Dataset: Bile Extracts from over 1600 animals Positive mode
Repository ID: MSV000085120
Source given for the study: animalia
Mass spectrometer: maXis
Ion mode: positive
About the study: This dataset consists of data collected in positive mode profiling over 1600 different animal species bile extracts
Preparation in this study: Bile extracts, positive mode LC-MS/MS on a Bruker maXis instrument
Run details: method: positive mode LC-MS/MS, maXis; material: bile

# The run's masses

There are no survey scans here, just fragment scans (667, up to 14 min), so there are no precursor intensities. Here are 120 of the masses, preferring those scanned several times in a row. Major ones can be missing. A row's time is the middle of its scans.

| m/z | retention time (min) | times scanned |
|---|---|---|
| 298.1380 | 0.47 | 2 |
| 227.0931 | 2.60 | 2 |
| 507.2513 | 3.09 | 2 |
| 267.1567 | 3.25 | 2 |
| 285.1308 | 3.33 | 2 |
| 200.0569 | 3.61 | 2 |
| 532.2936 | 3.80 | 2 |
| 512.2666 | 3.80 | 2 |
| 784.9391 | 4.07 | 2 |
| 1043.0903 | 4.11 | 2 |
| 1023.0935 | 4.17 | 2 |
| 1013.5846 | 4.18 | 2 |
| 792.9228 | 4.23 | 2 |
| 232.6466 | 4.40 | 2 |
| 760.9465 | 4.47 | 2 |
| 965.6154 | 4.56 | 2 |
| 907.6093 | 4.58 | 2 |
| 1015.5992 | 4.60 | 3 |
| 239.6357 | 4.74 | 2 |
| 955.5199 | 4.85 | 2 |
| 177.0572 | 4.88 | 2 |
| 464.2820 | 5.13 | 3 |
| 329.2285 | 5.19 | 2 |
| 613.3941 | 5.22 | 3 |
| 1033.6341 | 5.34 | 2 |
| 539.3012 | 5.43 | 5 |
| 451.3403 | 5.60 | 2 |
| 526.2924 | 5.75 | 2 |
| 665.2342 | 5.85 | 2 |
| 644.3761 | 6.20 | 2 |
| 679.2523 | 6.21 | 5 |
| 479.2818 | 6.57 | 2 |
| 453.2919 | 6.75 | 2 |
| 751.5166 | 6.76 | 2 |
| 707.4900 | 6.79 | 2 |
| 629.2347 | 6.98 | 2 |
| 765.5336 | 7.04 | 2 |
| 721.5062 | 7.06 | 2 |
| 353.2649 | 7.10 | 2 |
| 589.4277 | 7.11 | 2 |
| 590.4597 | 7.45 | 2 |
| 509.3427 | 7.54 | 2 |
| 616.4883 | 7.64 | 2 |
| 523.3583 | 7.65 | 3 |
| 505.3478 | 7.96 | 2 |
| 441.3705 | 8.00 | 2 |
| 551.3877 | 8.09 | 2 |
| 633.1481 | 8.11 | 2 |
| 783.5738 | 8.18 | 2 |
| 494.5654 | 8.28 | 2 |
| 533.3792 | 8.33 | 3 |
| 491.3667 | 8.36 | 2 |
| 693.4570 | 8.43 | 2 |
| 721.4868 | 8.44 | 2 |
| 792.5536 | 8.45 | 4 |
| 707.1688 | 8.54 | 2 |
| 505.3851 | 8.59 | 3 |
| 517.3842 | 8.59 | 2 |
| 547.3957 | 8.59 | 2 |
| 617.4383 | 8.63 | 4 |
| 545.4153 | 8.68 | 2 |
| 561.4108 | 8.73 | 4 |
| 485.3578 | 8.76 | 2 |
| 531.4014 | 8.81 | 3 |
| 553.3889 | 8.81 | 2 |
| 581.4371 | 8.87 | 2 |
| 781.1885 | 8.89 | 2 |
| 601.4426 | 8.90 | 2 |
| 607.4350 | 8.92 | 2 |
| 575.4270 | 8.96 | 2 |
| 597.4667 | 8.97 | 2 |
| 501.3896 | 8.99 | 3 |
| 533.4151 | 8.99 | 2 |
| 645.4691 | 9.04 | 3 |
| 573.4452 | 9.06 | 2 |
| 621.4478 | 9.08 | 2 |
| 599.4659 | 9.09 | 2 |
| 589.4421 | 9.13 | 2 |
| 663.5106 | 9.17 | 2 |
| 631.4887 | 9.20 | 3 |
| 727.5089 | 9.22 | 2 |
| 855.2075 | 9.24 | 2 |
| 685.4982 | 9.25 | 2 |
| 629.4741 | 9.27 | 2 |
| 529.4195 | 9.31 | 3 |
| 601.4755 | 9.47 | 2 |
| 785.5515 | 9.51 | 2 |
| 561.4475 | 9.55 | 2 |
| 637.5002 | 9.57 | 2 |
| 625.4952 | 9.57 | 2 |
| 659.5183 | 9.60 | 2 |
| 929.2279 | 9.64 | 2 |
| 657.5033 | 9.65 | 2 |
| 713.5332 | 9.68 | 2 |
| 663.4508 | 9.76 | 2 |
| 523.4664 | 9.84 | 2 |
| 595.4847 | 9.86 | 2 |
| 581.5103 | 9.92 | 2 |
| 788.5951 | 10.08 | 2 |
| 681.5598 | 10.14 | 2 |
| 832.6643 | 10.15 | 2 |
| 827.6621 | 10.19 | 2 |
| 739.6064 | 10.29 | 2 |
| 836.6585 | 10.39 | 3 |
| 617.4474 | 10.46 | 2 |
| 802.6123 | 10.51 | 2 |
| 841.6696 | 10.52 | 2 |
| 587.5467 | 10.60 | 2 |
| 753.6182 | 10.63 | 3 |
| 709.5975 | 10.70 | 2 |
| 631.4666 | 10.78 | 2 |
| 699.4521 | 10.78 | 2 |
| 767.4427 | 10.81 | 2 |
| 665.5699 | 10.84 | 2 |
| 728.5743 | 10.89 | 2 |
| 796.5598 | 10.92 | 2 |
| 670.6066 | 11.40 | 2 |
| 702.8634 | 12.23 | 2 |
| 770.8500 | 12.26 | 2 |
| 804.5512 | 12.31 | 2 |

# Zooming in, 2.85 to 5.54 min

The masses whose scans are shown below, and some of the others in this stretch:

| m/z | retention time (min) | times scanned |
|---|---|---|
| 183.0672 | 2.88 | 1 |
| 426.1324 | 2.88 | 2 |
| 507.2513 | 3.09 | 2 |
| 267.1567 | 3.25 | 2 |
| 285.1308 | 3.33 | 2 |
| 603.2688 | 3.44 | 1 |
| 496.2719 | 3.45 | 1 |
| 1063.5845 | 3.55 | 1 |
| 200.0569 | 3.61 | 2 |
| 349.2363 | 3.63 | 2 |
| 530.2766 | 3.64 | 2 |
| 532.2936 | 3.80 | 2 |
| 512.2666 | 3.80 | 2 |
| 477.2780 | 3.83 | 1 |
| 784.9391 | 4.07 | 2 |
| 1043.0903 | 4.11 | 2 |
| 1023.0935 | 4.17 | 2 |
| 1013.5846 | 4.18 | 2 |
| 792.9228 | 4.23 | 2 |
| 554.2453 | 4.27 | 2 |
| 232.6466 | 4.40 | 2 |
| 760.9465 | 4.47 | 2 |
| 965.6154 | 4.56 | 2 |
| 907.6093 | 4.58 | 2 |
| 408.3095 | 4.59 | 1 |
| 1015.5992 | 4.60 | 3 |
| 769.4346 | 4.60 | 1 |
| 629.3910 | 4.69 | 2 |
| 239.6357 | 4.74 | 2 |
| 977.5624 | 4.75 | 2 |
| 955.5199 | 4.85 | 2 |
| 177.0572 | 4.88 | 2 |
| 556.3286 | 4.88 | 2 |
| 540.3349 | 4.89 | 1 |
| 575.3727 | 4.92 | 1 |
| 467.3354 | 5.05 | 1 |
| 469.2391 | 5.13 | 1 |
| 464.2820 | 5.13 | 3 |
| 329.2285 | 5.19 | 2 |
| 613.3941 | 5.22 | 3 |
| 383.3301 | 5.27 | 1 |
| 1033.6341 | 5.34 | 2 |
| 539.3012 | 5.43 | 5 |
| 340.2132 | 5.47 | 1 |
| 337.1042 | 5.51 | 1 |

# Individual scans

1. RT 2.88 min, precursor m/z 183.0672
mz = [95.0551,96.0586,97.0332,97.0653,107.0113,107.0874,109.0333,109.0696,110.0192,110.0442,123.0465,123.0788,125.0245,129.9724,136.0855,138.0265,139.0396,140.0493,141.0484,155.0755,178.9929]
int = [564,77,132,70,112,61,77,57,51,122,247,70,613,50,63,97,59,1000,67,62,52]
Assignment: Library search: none. No confident formula. Mass differences fit C2H4O2 to 123.0465. Fragments with one fitting formula: 97.0653 C6H9O+.

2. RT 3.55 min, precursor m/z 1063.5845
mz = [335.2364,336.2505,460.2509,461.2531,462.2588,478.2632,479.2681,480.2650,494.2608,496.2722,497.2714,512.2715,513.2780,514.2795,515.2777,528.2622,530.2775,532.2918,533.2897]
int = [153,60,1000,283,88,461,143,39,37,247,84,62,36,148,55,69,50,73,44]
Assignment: Composition C52H91N2O16S2+; not identified further.

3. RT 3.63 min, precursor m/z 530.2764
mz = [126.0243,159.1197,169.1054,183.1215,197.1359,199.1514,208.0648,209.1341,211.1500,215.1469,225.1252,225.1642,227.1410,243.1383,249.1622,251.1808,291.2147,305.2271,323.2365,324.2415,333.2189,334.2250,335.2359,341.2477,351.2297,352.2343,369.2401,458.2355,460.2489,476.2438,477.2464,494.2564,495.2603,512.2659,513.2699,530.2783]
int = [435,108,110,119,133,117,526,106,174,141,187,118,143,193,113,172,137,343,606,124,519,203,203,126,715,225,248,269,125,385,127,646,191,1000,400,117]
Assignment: Ion C26H44NO8S+, likely [M+H]+ of C26H43NO8S; structure open.
Candidates for C26H43NO8S [M+H]+, with the chance of each: CC(C=CC(=O)NCCS(=O)(=O)O)C1CCC2C3C(O)C(O)C4CC(O)CCC4(C)C3CC(O)C12C (0.10); something else (0.90)
Annotated peaks: 530.2783 C26H44NO8S+ (precursor); 512.2659 C26H42NO7S+ (H2O lost); 494.2564 C26H40NO6S+ (2 H2O lost); 476.2438 C26H38NO5S+ (3 H2O lost); 458.2355 C26H36NO4S+; 369.2401 C24H33O3+; 351.2297 C24H31O2+; 335.2359 C24H31O+; 333.2189 C24H29O+; 323.2365 C23H31O+; 249.1622 C19H21+; 243.1383 C16H19O2+; 227.1410 C16H19O+; 225.1642 C17H21+; 215.1469 C12H23OS+; 211.1500 C13H23S+; 209.1341 C13H21S+; 208.0648 C7H14NO4S+; 199.1514 C12H23S+; 197.1359 C12H21S+; 169.1054 C10H17S+; 159.1197 C9H19S+

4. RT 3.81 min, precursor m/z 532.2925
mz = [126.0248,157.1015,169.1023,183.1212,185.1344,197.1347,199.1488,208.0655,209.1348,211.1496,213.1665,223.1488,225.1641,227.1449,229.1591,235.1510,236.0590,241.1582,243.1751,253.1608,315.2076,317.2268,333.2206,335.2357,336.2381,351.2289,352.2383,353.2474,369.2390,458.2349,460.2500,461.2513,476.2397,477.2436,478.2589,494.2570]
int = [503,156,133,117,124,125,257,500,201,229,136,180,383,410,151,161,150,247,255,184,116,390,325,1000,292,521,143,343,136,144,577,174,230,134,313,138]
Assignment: Ion C26H46NO8S+, likely [M+H]+ of C26H45NO8S; structure open.
Candidates for C26H45NO8S [M+H]+, with the chance of each: CC(CCC(=O)NCCS(=O)(=O)O)C1CCC2(O)C3C(O)CC4CC(O)CC(O)C4(C)C3CCC12C (0.04); CC(CCC(=O)NCCS(=O)(=O)O)C1CCC2C3C(O)C(O)C4CC(O)CCC4(C)C3CC(O)C12C (in silico) (0.03); CC(CCC(=O)NCCS(=O)(=O)O)C1CCC2C3C(O)CC4CC(O)CC(O)C4(C)C3CC(O)C12C (in silico) (0.03); something else (0.90)
Annotated peaks: 476.2397 C23H40O8S+•; 460.2500 C26H38NO4S+; 353.2474 C24H33O2+; 352.2383 C24H32O2+•; 351.2289 C24H31O2+; 335.2357 C24H31O+; 333.2206 C24H29O+; 253.1608 C15H25OS+; 243.1751 C17H23O+; 241.1582 C17H21O+; 236.0590 C8H14NO5S+; 235.1510 C15H23S+; 229.1591 C16H21O+; 227.1449 C13H23OS+; 225.1641 C17H21+; 223.1488 C17H19+; 213.1665 C13H25S+; 211.1496 C13H23S+; 209.1348 C13H21S+; 199.1488 C15H19+; 197.1347 C12H21S+; 185.1344 C11H21S+; 183.1212 C11H19S+; 157.1015 C12H13+

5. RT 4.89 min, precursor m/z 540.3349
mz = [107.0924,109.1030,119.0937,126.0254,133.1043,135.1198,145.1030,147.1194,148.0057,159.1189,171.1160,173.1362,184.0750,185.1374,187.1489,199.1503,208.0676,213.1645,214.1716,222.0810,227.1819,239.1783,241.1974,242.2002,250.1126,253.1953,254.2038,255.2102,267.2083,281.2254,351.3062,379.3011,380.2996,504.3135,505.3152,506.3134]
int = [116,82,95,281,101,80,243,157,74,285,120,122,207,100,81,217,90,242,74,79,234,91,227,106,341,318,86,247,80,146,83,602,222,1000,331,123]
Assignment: Composition C29H50NO6S+; not identified further.
Annotated peaks: 504.3135 C29H46NO4S+ (2 H2O lost); 281.2254 C21H29+; 267.2083 C20H27+; 255.2102 C19H27+; 253.1953 C19H25+; 241.1974 C15H29S+; 239.1783 C18H23+; 227.1819 C14H27S+; 213.1645 C16H21+; 199.1503 C12H23S+; 187.1489 C14H19+; 184.0750 C12H10NO+; 173.1362 C10H21S+; 171.1160 C13H15+; 159.1189 C9H19S+; 148.0057 C4H6NO3S+; 147.1194 C8H19S+; 133.1043 C7H17S+

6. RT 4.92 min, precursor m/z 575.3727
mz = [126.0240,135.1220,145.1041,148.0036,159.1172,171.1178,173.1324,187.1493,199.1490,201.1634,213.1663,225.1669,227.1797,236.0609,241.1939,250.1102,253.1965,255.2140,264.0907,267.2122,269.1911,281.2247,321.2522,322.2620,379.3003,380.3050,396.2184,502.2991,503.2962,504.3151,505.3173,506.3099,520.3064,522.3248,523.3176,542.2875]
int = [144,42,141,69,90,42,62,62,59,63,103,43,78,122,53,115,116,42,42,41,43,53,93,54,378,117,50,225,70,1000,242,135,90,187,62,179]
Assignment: Ion C29H55N2O7S+, likely [M+NH4]+ of C29H51NO7S; structure open. Class: Steroids and steroid derivatives.
Candidates for C29H51NO7S [M+NH4]+, with the chance of each: CC(CCCC(C)C1CCC2C3C(O)CC4CC(O)CCC4(C)C3CC(O)C12C)C(=O)NCCS(=O)(=O)O (0.47); something else (0.53)
Annotated peaks: 523.3176 C28H47N2O5S+; 522.3248 C29H48NO5S+ (2 H2O + NH3 lost); 506.3099 C25H48NO7S+ (C4H7N lost); 504.3151 C29H46NO4S+; 321.2522 C19H33N2O2+; 281.2247 C21H29+; 264.0907 C10H18NO5S+; 255.2140 C16H31S+; 250.1102 C10H20NO4S+; 241.1939 C18H25+; 227.1797 C17H23+; 225.1669 C14H25S+; 213.1663 C13H25S+; 201.1634 C15H21+; 199.1490 C15H19+; 187.1493 C14H19+; 173.1324 C13H17+; 171.1178 C13H15+; 159.1172 C12H15+; 145.1041 C8H17S+; 126.0240 C5H6N2S+•

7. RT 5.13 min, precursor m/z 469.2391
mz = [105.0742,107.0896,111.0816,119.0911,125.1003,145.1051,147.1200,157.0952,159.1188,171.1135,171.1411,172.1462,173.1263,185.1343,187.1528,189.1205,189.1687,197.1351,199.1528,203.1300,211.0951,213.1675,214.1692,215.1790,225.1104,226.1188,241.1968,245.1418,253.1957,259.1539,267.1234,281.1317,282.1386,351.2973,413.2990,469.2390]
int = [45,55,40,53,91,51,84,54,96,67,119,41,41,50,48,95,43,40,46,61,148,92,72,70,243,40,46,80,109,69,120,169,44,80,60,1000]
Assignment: Tentative composition C26H38NaO4S+. This ion alone may not settle the call.
Annotated peaks: 469.2390 C26H38NaO4S+ (precursor); 281.1317 C17H22NaS+ (C9H16O4 lost); 241.1968 C15H29S+; 215.1790 C16H23+; 213.1675 C13H25S+; 197.1351 C12H21S+; 185.1343 C11H21S+; 159.1188 C9H19S+; 147.1200 C8H19S+; 145.1051 C8H17S+; 105.0742 C5H13S+

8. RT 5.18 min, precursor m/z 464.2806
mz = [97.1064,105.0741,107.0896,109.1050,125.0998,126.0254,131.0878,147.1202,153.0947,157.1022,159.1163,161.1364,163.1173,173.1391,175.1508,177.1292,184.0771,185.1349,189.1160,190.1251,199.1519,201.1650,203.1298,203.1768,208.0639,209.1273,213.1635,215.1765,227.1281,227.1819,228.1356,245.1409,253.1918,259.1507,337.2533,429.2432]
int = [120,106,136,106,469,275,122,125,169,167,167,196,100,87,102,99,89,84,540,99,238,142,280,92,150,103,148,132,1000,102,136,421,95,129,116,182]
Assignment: Composition C26H42NO4S+; not identified further. A better scan would help confirm this.
Annotated peaks: 429.2432 C26H37O3S+ (H2O + NH3 lost); 259.1507 C17H23S+; 245.1409 C15H19NO2+•; 227.1819 C14H27S+; 227.1281 C12H19O4+; 213.1635 C16H21+; 208.0639 C7H14NO4S+; 203.1298 C13H17NO+•; 201.1650 C15H21+; 199.1519 C12H23S+; 190.1251 C9H20NOS+; 185.1349 C11H21S+; 177.1292 C9H21OS+; 175.1508 C10H23S+; 161.1364 C9H21S+; 159.1163 C12H15+; 147.1202 C8H19S+; 131.0878 C7H15S+; 105.0741 C5H13S+

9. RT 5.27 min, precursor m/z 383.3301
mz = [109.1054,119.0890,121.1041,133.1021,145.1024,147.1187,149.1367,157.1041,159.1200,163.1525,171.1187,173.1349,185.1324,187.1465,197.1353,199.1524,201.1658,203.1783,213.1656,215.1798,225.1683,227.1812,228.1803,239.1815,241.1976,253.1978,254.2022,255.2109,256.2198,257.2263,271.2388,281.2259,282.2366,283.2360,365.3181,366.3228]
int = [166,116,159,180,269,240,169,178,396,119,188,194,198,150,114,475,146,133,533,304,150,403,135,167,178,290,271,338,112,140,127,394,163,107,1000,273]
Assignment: Composition C27H43O+; not identified further. A better scan would help confirm this.

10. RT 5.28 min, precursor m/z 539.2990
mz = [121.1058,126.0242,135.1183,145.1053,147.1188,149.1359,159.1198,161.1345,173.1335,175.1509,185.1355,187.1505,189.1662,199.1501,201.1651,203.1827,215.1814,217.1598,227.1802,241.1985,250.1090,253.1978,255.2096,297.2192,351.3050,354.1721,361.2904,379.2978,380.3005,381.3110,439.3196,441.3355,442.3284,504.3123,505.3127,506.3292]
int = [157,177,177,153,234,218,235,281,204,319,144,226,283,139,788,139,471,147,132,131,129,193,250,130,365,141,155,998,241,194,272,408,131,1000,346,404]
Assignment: Ion C27H48NaO7S+, likely [M+Na]+ of C27H48O7S; structure open. A better scan would help confirm this.
Annotated peaks: 505.3127 C27H46NaO7+ (H2S lost); 441.3355 C27H46NaO3+ (H2O4S lost); 381.3110 C25H42NaO+ (C2H6O6S lost); 297.2192 C19H30NaO+; 253.1978 C16H29S+; 241.1985 C15H29S+; 227.1802 C17H23+; 217.1598 C15H21O+; 215.1814 C13H27S+; 203.1827 C12H27S+; 199.1501 C12H23S+; 189.1662 C11H25S+; 187.1505 C11H23S+; 185.1355 C11H21S+; 175.1509 C10H23S+; 173.1335 C13H17+; 161.1345 C9H21S+; 159.1198 C9H19S+; 147.1188 C8H19S+; 145.1053 C8H17S+

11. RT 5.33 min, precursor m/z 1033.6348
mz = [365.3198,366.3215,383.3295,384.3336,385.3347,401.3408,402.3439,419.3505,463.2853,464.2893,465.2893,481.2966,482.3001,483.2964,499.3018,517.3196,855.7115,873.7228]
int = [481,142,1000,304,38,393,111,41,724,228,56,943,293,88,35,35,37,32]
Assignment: Tentative composition C54H97O14S2+.
Annotated peaks: 419.3505 C27H47O3+; 401.3408 C27H45O2+; 383.3295 C27H43O+; 365.3198 C27H41+

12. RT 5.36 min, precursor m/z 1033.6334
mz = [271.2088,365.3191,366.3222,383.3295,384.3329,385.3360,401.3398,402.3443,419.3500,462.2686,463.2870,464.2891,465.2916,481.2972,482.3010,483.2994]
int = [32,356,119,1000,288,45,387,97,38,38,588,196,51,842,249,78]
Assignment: Tentative composition C54H97O14S2+.
Annotated peaks: 401.3398 C27H45O2+; 383.3295 C27H43O+; 365.3191 C27H41+

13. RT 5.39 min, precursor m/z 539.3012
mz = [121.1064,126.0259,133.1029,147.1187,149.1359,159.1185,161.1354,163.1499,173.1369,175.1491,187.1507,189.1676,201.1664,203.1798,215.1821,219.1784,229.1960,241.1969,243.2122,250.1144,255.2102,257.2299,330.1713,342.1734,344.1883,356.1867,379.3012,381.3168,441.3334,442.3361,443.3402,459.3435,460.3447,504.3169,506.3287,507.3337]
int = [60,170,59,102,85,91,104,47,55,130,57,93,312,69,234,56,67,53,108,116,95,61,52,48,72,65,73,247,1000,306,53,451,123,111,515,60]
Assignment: Ion C27H48NaO7S+, likely [M+Na]+ of C27H48O7S; structure open.
Annotated peaks: 459.3435 C27H48NaO4+ (SO3 lost); 441.3334 C27H46NaO3+ (H2O4S lost); 257.2299 C16H33S+; 255.2102 C19H27+; 241.1969 C15H29S+; 229.1960 C17H25+; 219.1784 C12H27OS+; 215.1821 C13H27S+; 203.1798 C15H23+; 201.1664 C12H25S+; 189.1676 C11H25S+; 187.1507 C11H23S+; 175.1491 C13H19+; 161.1354 C9H21S+; 147.1187 C8H19S+

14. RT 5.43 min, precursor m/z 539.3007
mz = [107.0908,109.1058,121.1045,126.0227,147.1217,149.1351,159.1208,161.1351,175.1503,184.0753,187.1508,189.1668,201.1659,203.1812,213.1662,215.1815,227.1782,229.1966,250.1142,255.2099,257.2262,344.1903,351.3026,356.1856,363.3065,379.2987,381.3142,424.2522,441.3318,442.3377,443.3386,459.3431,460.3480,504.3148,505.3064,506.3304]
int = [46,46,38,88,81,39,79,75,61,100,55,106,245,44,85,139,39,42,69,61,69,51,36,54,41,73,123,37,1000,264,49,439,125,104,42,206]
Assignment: Ion C27H48NaO7S+, likely [M+Na]+ of C27H48O7S; structure open.
Annotated peaks: 459.3431 C27H48NaO4+ (SO3 lost); 441.3318 C27H46NaO3+ (H2O4S lost); 257.2262 C19H29+; 255.2099 C19H27+; 229.1966 C14H29S+; 215.1815 C13H27S+; 213.1662 C13H25S+; 203.1812 C12H27S+; 201.1659 C12H25S+; 189.1668 C11H25S+; 187.1508 C11H23S+; 175.1503 C10H23S+; 161.1351 C9H21S+; 159.1208 C9H19S+

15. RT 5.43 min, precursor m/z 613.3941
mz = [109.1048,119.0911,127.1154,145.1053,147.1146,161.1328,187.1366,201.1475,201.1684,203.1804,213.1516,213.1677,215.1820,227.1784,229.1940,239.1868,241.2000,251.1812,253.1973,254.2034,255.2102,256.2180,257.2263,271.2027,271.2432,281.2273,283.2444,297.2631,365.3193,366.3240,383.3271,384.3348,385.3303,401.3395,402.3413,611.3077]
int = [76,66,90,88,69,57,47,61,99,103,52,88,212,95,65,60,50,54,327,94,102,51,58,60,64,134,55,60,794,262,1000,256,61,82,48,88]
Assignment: Tentative composition C33H57O10+. A better scan would help confirm this.

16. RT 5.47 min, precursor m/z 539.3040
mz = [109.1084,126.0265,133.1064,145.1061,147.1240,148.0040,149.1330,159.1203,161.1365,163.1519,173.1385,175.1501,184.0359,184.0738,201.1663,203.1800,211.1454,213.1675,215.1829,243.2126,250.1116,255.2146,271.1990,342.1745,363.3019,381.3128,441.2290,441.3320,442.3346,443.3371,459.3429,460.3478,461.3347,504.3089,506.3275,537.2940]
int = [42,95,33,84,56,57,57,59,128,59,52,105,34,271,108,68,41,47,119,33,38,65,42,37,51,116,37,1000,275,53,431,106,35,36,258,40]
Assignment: Ion C27H48NaO7S+, likely [M+Na]+ of C27H48O7S; structure open. Class: Steroids and steroid derivatives.
Annotated peaks: 459.3429 C27H48NaO4+ (SO3 lost); 441.3320 C27H46NaO3+ (H2O4S lost); 255.2146 C16H31S+; 215.1829 C13H27S+; 213.1675 C13H25S+; 203.1800 C15H23+; 201.1663 C12H25S+; 175.1501 C10H23S+; 161.1365 C9H21S+; 159.1203 C9H19S+; 149.1330 C11H17+

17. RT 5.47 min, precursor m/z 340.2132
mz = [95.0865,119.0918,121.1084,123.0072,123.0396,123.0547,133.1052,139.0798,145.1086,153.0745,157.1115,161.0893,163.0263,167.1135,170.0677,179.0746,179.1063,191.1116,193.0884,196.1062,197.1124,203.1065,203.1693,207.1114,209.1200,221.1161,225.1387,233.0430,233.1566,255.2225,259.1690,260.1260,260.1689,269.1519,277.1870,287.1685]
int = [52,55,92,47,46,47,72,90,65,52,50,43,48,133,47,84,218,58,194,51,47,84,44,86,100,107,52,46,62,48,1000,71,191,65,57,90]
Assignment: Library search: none. No confident formula. Fragments with one fitting formula: 95.0865 C7H11+.

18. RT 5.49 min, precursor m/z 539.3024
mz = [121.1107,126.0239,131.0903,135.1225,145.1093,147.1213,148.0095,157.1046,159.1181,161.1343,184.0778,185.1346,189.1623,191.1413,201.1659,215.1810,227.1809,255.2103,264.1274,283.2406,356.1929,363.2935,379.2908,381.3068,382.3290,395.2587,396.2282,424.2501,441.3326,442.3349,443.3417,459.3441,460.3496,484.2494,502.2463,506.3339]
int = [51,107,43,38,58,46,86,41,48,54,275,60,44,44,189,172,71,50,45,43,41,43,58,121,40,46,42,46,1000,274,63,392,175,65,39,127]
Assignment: Tentative composition C27H48NaO7S+. A better scan would help confirm this.
Annotated peaks: 459.3441 C27H48NaO4+ (SO3 lost); 441.3326 C27H46NaO3+ (H2O4S lost); 363.2935 C20H43O3S+ (C7H5NaO4 lost); 255.2103 C19H27+; 227.1809 C14H27S+; 215.1810 C13H27S+; 201.1659 C12H25S+; 185.1346 C11H21S+; 157.1046 C9H17S+

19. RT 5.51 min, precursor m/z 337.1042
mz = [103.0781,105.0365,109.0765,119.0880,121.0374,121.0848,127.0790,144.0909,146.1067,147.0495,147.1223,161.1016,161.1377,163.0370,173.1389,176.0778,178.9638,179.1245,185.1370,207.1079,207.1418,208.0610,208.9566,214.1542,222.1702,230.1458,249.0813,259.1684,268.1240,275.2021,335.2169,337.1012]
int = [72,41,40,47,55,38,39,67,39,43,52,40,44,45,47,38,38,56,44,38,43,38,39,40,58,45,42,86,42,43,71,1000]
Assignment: Tentative composition C18H18NaO5+. A better scan would help confirm this.

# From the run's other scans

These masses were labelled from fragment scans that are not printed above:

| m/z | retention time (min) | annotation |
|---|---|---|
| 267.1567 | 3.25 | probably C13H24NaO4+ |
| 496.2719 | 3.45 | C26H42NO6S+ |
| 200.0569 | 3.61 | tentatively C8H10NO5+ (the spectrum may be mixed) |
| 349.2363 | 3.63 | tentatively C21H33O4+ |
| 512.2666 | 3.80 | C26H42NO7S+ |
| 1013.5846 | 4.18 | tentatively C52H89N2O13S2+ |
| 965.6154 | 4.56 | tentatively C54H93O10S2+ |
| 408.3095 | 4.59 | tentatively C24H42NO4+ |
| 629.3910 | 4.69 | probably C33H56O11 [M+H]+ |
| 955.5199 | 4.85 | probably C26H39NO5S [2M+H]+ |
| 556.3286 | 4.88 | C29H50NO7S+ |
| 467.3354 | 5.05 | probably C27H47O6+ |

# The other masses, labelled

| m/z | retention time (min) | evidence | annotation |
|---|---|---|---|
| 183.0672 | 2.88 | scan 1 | unassigned |
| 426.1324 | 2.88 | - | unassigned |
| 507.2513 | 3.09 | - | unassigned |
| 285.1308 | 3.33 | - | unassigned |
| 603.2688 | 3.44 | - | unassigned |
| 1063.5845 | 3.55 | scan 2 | C52H91N2O16S2+ |
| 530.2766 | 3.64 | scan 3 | probably C26H43NO8S [M+H]+ |
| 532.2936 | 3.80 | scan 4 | probably C26H45NO8S [M+H]+ |
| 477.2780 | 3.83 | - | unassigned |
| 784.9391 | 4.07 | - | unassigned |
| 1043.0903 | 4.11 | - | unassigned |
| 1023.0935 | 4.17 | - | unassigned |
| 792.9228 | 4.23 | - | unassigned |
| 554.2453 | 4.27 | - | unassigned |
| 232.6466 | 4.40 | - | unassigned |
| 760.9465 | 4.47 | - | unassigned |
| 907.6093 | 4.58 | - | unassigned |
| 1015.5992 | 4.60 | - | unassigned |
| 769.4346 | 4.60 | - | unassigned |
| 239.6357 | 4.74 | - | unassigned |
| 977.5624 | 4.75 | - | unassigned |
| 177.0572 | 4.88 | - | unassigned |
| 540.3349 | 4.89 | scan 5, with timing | probably [M+H-H2O]+ of the molecule that gives 575.3727 (C29H51NO7S) |
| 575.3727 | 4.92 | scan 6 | probably C29H51NO7S [M+NH4]+ |
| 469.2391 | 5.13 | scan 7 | tentatively C26H38NaO4S+ |
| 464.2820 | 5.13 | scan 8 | probably C26H42NO4S+ |
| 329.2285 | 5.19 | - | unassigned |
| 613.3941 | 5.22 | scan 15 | tentatively C33H57O10+ |
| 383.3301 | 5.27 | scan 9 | probably C27H43O+ |
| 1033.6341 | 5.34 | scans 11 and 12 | tentatively C54H97O14S2+ |
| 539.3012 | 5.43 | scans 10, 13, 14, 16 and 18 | probably C27H48O7S [M+Na]+ |
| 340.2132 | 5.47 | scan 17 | unassigned |
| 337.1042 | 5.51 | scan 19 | tentatively C18H18NaO5+ |

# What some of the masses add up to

- At 4.92 min, 2 masses probably come from one molecule, C29H51NO7S: 575.3727 [M+NH4]+ and 540.3349 [M+H-H2O]+.